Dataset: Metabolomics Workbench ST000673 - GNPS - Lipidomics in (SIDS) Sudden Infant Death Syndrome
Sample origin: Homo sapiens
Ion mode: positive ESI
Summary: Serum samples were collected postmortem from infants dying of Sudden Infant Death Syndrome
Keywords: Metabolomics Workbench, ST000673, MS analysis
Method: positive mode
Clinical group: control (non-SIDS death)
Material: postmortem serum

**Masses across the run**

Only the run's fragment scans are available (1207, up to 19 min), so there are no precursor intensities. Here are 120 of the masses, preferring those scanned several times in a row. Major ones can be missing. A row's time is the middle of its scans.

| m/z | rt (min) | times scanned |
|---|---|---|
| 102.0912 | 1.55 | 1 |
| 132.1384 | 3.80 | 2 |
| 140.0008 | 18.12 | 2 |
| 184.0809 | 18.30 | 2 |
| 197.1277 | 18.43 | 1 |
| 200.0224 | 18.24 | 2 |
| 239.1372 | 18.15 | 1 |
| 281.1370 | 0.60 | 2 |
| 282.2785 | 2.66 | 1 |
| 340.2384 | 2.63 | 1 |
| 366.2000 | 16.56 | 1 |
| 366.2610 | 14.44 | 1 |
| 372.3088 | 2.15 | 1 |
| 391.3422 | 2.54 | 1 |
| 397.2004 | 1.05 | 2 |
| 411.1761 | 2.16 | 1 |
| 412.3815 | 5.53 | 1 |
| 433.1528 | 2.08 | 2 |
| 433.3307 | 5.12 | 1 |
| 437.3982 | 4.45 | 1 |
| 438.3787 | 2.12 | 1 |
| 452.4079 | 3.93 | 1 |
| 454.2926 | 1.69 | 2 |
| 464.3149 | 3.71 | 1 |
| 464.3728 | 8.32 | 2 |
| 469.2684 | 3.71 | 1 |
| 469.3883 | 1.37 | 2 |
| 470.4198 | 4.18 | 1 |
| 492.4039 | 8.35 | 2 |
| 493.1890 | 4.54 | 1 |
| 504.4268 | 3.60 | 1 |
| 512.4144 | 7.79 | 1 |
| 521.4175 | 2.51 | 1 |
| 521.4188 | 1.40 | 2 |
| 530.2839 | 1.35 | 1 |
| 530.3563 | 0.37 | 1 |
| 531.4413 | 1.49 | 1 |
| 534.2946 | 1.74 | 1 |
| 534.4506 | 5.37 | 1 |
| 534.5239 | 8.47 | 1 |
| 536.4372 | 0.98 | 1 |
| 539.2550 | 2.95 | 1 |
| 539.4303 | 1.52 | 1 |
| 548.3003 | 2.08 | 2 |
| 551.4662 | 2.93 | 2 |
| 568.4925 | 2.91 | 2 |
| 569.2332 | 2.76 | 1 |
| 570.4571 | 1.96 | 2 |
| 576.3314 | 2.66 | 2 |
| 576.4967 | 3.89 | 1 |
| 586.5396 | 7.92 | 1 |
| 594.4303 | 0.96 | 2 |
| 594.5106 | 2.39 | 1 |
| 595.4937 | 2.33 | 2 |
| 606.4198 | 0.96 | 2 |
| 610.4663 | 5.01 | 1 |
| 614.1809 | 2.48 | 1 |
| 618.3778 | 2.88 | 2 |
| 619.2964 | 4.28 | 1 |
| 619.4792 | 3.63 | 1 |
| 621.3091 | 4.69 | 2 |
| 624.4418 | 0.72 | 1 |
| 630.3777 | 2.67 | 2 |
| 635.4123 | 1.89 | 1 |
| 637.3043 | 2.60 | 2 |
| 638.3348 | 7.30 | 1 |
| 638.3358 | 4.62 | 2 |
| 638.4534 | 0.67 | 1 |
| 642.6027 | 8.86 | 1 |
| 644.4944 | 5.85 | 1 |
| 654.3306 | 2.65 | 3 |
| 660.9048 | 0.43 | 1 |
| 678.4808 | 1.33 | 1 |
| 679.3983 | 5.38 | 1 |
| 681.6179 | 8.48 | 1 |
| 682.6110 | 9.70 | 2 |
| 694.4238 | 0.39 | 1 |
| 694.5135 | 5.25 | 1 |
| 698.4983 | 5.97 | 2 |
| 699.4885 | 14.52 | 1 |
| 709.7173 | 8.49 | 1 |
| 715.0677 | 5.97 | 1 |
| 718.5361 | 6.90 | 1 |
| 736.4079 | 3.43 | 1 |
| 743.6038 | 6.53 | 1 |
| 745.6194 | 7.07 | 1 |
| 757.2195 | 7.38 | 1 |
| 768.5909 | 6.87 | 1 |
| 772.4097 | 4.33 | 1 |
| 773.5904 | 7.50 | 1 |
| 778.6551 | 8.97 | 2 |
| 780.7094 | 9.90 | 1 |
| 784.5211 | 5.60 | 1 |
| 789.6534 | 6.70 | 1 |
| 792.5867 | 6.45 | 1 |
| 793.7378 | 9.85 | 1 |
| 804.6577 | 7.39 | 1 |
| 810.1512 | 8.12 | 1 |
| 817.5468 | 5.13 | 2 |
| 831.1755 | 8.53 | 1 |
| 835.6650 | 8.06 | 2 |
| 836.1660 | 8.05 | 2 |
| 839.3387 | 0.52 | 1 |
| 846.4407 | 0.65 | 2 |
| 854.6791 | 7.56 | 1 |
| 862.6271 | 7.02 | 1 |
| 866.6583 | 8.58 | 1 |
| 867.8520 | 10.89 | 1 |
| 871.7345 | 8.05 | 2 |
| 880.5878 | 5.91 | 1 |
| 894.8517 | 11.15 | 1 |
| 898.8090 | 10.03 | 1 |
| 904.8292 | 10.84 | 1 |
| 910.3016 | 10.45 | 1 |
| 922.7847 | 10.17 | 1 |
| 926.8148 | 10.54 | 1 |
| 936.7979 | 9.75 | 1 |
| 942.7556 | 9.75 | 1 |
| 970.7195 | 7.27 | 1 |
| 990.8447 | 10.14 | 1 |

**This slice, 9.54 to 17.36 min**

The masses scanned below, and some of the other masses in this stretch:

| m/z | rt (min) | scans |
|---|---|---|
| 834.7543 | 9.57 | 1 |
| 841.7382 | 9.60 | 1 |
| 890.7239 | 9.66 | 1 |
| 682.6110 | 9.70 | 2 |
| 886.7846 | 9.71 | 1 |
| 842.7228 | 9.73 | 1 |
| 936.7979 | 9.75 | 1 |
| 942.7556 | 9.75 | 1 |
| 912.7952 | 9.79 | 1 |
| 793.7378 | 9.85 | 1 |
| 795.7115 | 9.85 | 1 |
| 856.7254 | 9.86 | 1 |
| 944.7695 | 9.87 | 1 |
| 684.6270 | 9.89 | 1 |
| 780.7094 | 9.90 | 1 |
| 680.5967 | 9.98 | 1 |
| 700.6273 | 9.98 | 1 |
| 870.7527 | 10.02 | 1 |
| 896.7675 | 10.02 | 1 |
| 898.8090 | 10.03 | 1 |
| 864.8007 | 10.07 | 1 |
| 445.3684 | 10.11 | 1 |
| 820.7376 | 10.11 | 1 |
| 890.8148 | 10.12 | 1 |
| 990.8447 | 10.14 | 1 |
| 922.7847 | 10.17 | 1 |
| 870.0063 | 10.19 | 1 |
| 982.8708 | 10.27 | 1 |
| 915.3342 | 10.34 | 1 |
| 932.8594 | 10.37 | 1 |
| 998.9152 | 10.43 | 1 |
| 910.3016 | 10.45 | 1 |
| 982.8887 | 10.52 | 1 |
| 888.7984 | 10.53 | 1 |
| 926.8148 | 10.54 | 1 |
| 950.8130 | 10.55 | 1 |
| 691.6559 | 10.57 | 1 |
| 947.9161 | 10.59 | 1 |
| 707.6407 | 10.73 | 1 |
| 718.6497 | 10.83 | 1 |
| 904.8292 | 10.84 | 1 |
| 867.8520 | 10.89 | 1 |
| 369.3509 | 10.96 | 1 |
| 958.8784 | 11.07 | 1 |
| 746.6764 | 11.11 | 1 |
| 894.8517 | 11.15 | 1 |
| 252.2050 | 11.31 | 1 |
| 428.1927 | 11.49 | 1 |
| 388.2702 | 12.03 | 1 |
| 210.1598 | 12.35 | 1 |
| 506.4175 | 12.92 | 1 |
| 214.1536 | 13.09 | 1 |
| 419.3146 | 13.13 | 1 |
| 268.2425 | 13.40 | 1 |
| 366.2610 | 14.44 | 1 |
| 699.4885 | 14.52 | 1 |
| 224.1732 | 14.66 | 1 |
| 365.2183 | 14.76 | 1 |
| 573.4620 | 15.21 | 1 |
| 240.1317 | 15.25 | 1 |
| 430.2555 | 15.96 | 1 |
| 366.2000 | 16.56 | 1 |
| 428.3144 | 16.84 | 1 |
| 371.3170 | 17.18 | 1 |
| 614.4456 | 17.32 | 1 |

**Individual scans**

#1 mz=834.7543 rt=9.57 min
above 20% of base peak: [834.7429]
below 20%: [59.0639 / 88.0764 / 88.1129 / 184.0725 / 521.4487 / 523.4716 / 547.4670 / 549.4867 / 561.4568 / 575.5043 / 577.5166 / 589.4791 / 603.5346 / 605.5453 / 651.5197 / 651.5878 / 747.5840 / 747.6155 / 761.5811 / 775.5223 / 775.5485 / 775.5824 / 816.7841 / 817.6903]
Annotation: Level 4: C52H100NO6+.
Peak assignments: 88.0764 C4H10NO+; 88.1129 C5H14N+; 523.4716 C33H63O4+; 549.4867 C35H65O4+; 575.5043 C37H67O4+; 577.5166 C37H69O4+; 603.5346 C39H71O4+

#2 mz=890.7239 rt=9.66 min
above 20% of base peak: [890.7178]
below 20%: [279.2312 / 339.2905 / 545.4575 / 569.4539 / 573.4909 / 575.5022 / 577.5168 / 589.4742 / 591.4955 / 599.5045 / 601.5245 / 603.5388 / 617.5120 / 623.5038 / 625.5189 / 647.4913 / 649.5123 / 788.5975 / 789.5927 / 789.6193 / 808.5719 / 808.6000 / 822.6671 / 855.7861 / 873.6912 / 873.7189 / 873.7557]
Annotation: Ion formula C57H96NO6+; adduct and structure open. Class: Glycerolipids.
Peak assignments: 279.2312 C18H31O2+; 339.2905 C21H39O3+; 545.4575 C35H61O4+; 569.4539 C37H61O4+; 575.5022 C37H67O4+; 577.5168 C37H69O4+; 591.4955 C37H67O5+; 599.5045 C39H67O4+; 617.5120 C39H69O5+; 623.5038 C41H67O4+; 625.5189 C41H69O4+; 647.4913 C42H65NO4+•; 788.5975 C51H80O6+•; 873.7189 C57H95NO5+•; 890.7178 C57H96NO6+ (precursor)

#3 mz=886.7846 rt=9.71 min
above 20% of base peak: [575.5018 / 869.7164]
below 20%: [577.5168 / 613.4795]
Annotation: Likely formula C56H100O6 ([M+NH4]+, ion C56H104NO6+). Class: Glycerolipids.
Peak assignments: 575.5018 C37H67O4+; 577.5168 C37H69O4+

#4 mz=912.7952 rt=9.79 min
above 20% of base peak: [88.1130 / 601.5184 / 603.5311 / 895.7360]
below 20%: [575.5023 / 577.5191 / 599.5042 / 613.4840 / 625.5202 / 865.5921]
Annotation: Ion formula C58H106NO6+; adduct and structure open. Class: Glycerolipids.
Peak assignments: 575.5023 C37H67O4+; 577.5191 C37H69O4+; 601.5184 C39H69O4+; 603.5311 C39H71O4+; 613.4840 C39H65O5+; 625.5202 C41H69O4+

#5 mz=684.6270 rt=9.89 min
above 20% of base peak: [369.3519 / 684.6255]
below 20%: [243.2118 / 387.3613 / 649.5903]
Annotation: Likely formula C45H78O3 ([M+NH4]+, ion C45H82NO3+). Class: Steroids and steroid derivatives.
Peak assignments: 369.3519 C27H45+; 387.3613 C27H47O+; 649.5903 C45H77O2+ loss of H2O + NH3; 684.6255 C45H82NO3+ (precursor)

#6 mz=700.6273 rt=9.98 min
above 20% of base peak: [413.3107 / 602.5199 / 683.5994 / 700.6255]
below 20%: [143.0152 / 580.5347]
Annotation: Ion formula C42H86NO4S+; adduct and structure open.
Peak assignments: 143.0152 C6H7O2S+; 602.5199 C35H72NO4S+ loss of C7H14; 683.5994 C42H83O4S+ loss of NH3; 700.6255 C42H86NO4S+ (precursor)

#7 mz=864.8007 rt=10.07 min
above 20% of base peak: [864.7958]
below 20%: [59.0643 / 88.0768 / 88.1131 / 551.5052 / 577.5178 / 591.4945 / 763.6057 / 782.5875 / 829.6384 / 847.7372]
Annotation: Ion formula C54H106NO6+; adduct and structure open. Class: Glycerolipids.
Peak assignments: 551.5052 C35H67O4+; 577.5178 C37H69O4+; 864.7958 C54H106NO6+ (precursor)

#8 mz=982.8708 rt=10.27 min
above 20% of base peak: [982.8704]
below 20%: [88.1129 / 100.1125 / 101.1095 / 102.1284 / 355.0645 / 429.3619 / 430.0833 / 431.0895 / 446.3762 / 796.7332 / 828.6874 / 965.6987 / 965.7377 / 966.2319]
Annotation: Low-mass fragments fit 102.1284 C6H16N+, 100.1125 C6H14N+, 88.1129 C5H14N+.

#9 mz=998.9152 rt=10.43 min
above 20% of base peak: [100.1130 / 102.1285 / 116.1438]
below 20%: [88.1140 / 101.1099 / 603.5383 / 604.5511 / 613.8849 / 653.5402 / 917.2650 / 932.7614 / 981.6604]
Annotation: Low-mass fragments fit 116.1438 C7H18N+, 102.1285 C6H16N+, 100.1130 C6H14N+.

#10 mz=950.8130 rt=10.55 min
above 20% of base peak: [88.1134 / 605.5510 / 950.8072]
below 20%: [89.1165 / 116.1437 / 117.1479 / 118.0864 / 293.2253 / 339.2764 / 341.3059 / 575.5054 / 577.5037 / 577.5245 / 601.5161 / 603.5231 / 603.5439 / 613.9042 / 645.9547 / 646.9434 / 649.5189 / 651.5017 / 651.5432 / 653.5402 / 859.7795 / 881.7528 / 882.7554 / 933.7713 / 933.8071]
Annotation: Ion formula C61H108NO6+; adduct and structure open. Class: Glycerolipids.
Peak assignments: 293.2253 C22H29+; 341.3059 C21H41O3+; 575.5054 C37H67O4+; 577.5245 C40H67NO+•; 601.5161 C39H69O4+; 603.5231 C38H69NO4+•; 605.5510 C39H73O4+; 649.5189 C43H69O4+; 651.5017 C42H67O5+; 651.5432 C39H73NO6+•; 859.7795 C55H103O6+ loss of C6H5N; 882.7554 C56H100NO6+ loss of C5H8; 950.8072 C61H108NO6+ (precursor)

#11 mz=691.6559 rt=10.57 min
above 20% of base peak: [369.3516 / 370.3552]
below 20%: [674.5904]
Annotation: Formula candidates: C43H88NaO4+ 0.12.

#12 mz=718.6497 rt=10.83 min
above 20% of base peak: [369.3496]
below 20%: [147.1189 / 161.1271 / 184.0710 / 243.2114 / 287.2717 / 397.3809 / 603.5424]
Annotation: Lipid: CE 22:4 (C49H80O2, [M+NH4]+).
Peak assignments: 243.2114 C18H27+; 369.3496 C27H45+; 397.3809 C29H49+

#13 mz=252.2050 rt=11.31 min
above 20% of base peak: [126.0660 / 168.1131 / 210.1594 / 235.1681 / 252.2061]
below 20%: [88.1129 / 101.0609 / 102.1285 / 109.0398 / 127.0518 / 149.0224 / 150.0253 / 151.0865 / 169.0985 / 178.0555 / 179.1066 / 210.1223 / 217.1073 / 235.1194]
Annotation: Neutral losses: C3H6 to 210.1594. Low-mass fragments fit 126.0660 C5H8N3O+, 102.1285 C6H16N+, 88.1129 C5H14N+.

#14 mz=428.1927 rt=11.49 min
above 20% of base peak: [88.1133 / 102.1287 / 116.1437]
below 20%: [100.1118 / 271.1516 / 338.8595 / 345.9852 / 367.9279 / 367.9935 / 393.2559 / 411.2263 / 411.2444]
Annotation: Low-mass fragments fit 116.1437 C7H18N+, 102.1287 C6H16N+.

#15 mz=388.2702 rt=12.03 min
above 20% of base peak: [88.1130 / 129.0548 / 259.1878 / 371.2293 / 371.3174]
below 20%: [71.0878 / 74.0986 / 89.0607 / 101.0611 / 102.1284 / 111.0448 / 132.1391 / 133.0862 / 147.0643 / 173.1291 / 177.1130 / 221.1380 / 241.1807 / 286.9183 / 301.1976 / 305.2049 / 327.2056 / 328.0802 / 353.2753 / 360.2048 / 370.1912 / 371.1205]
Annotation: Low-mass fragments fit 133.0862 C6H13O3+, 111.0448 C6H7O2+, 102.1284 C6H16N+, 89.0607 C4H9O2+, 88.1130 C5H14N+.

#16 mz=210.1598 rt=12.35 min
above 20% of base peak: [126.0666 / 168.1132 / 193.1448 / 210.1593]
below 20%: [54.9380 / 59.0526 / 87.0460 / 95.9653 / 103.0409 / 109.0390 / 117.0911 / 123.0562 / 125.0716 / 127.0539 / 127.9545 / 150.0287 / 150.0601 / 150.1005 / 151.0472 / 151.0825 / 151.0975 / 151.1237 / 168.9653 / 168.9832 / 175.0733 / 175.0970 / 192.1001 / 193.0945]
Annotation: Ion formula probably C11H20N3O+. The call may need more than this one scan.

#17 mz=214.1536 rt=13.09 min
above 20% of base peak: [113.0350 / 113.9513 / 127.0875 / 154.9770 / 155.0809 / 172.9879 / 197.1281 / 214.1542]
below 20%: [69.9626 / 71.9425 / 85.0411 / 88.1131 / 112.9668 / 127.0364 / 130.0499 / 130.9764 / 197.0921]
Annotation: Ion formula probably C10H20N3O2+. The call may need more than this one scan.

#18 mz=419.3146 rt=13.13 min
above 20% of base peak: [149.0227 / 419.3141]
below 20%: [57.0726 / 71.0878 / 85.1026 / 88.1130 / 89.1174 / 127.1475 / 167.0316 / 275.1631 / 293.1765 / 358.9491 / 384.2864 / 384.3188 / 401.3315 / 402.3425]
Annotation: Ion formula probably C26H43O4+. The call may need more than this one scan.
Peak assignments: 127.1475 C9H19+; 149.0227 C8H5O3+; 275.1631 C17H23O3+; 293.1765 C17H25O4+; 419.3141 C26H43O4+ (precursor)

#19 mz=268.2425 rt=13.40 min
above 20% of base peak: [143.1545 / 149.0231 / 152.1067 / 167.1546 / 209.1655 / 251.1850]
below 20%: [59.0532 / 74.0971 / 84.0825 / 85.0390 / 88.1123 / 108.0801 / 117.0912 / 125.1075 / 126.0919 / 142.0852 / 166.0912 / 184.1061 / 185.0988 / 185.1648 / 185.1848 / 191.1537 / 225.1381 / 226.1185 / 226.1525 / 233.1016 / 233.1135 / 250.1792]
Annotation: Unassigned.

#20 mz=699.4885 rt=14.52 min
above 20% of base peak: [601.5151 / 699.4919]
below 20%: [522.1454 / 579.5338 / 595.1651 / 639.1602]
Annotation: Likely formula C37H73O8P ([M+Na]+, ion C37H73NaO8P+). Class: Glycerophospholipids.
Peak assignments: 579.5338 C35H72NaO4+; 601.5151 C37H70NaO4+ loss of H3PO4; 699.4919 C37H73NaO8P+ (precursor)

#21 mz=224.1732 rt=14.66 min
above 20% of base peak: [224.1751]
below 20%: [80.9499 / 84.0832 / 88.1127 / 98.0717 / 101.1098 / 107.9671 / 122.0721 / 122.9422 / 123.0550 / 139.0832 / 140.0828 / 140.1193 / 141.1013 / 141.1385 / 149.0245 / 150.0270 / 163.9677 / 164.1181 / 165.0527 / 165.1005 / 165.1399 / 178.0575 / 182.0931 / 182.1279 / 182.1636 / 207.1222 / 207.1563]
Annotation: Neutral losses: C2H2O to 182.1636, C3H9N to 165.1005. Low-mass fragments fit 141.1385 C8H17N2+, 88.1127 C5H14N+.

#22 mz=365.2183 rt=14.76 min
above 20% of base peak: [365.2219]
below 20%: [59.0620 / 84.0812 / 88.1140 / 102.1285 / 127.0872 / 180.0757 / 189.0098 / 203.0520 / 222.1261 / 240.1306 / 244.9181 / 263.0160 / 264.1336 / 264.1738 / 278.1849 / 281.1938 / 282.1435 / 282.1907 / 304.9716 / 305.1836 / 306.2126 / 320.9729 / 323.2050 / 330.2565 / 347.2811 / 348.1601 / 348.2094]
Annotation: Low-mass fragments fit 127.0872 C6H11N2O+, 102.1285 C6H16N+, 84.0812 C5H10N+. Often a marker: 84.0812 (lysine or pipecolate immonium); isomers are possible.

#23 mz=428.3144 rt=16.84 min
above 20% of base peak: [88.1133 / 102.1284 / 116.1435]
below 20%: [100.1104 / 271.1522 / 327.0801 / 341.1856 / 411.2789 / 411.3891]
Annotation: Low-mass fragments fit 116.1435 C7H18N+, 102.1284 C6H16N+.

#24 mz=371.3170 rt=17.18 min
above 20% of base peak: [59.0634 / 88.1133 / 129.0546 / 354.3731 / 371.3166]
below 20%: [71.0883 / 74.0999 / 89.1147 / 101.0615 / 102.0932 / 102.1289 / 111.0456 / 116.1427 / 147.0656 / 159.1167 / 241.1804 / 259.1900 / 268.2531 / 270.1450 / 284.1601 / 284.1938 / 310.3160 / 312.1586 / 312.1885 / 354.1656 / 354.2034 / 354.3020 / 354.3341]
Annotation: Low-mass fragments fit 159.1167 C12H15+, 116.1427 C7H18N+.

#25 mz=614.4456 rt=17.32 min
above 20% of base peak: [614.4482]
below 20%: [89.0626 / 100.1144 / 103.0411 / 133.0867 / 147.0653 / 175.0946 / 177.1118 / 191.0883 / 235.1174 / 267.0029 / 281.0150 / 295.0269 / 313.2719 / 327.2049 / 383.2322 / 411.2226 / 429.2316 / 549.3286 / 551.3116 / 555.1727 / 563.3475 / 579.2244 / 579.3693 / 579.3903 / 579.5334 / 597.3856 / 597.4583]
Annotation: Tentatively CCCCCCCCCCCCOCCOCCOCCOCCOCCOCCOCCOCCOCC(=O)O or a related isomer (C30H60O11, [M+NH4]+).

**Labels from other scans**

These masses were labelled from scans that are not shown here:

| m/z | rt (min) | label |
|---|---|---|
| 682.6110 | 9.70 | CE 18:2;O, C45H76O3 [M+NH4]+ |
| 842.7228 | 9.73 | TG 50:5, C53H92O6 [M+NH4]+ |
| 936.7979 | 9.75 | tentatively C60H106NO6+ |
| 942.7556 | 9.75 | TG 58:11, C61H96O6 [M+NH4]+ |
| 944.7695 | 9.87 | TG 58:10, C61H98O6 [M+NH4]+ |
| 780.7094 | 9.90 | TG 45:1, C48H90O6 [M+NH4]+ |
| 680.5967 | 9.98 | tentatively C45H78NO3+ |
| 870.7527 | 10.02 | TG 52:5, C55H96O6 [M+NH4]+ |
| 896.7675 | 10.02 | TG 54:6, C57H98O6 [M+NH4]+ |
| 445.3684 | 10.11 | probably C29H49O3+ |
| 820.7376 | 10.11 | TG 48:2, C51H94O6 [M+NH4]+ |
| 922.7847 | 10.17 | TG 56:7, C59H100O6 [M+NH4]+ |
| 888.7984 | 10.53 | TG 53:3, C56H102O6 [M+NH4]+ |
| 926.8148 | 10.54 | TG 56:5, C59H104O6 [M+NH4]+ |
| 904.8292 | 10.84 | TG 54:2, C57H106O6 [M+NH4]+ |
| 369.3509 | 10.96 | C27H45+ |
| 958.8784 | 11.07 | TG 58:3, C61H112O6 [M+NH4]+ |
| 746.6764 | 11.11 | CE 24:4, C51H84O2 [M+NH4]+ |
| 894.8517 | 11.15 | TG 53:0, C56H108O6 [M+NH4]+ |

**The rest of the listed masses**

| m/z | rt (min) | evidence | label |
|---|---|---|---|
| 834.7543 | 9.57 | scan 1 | C52H100NO6+ |
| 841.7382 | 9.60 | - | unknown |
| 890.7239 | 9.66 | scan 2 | C57H96NO6+ |
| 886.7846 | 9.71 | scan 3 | probably C56H100O6 [M+NH4]+ |
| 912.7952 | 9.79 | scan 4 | C58H106NO6+ |
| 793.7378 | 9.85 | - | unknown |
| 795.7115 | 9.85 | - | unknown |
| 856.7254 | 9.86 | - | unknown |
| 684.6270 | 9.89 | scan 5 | probably C45H78O3 [M+NH4]+ |
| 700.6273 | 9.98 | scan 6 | C42H86NO4S+ |
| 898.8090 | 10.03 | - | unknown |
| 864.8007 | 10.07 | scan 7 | C54H106NO6+ |
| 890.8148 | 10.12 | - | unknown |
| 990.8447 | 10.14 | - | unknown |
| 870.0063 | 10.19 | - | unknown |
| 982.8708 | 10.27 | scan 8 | unknown |
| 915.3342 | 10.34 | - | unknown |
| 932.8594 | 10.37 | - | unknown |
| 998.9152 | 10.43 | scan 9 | unknown |
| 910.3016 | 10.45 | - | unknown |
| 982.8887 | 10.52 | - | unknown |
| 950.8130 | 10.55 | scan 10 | C61H108NO6+ |
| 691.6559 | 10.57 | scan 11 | unknown |
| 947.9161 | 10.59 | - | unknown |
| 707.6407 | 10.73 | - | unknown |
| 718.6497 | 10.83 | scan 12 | CE 22:4, C49H80O2 [M+NH4]+ |
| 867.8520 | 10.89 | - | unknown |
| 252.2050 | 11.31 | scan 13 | unknown |
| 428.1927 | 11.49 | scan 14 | unknown |
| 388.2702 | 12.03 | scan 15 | unknown |
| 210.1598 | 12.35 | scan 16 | tentatively C11H20N3O+ |
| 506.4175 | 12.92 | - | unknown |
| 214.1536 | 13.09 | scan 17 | tentatively C10H20N3O2+ |
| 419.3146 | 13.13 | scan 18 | tentatively C26H43O4+ |
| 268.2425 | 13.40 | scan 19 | unknown |
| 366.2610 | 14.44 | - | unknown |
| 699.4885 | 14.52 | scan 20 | probably C37H73O8P [M+Na]+ |
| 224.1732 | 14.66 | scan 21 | unknown |
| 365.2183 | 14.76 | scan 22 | unknown |
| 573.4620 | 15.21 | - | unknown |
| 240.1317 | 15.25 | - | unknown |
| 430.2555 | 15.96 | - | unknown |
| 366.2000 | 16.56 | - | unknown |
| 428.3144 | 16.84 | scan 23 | unknown |
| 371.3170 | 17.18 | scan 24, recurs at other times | unknown (perhaps background, or a peak's tail) |
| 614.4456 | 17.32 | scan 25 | tentatively CCCCCCCCCCCCOCCOCCOCCOCCOCCOCCOCCOCCOCC(=O)O or an isomer, C30H60O11 [M+NH4]+, usually a lab contaminant |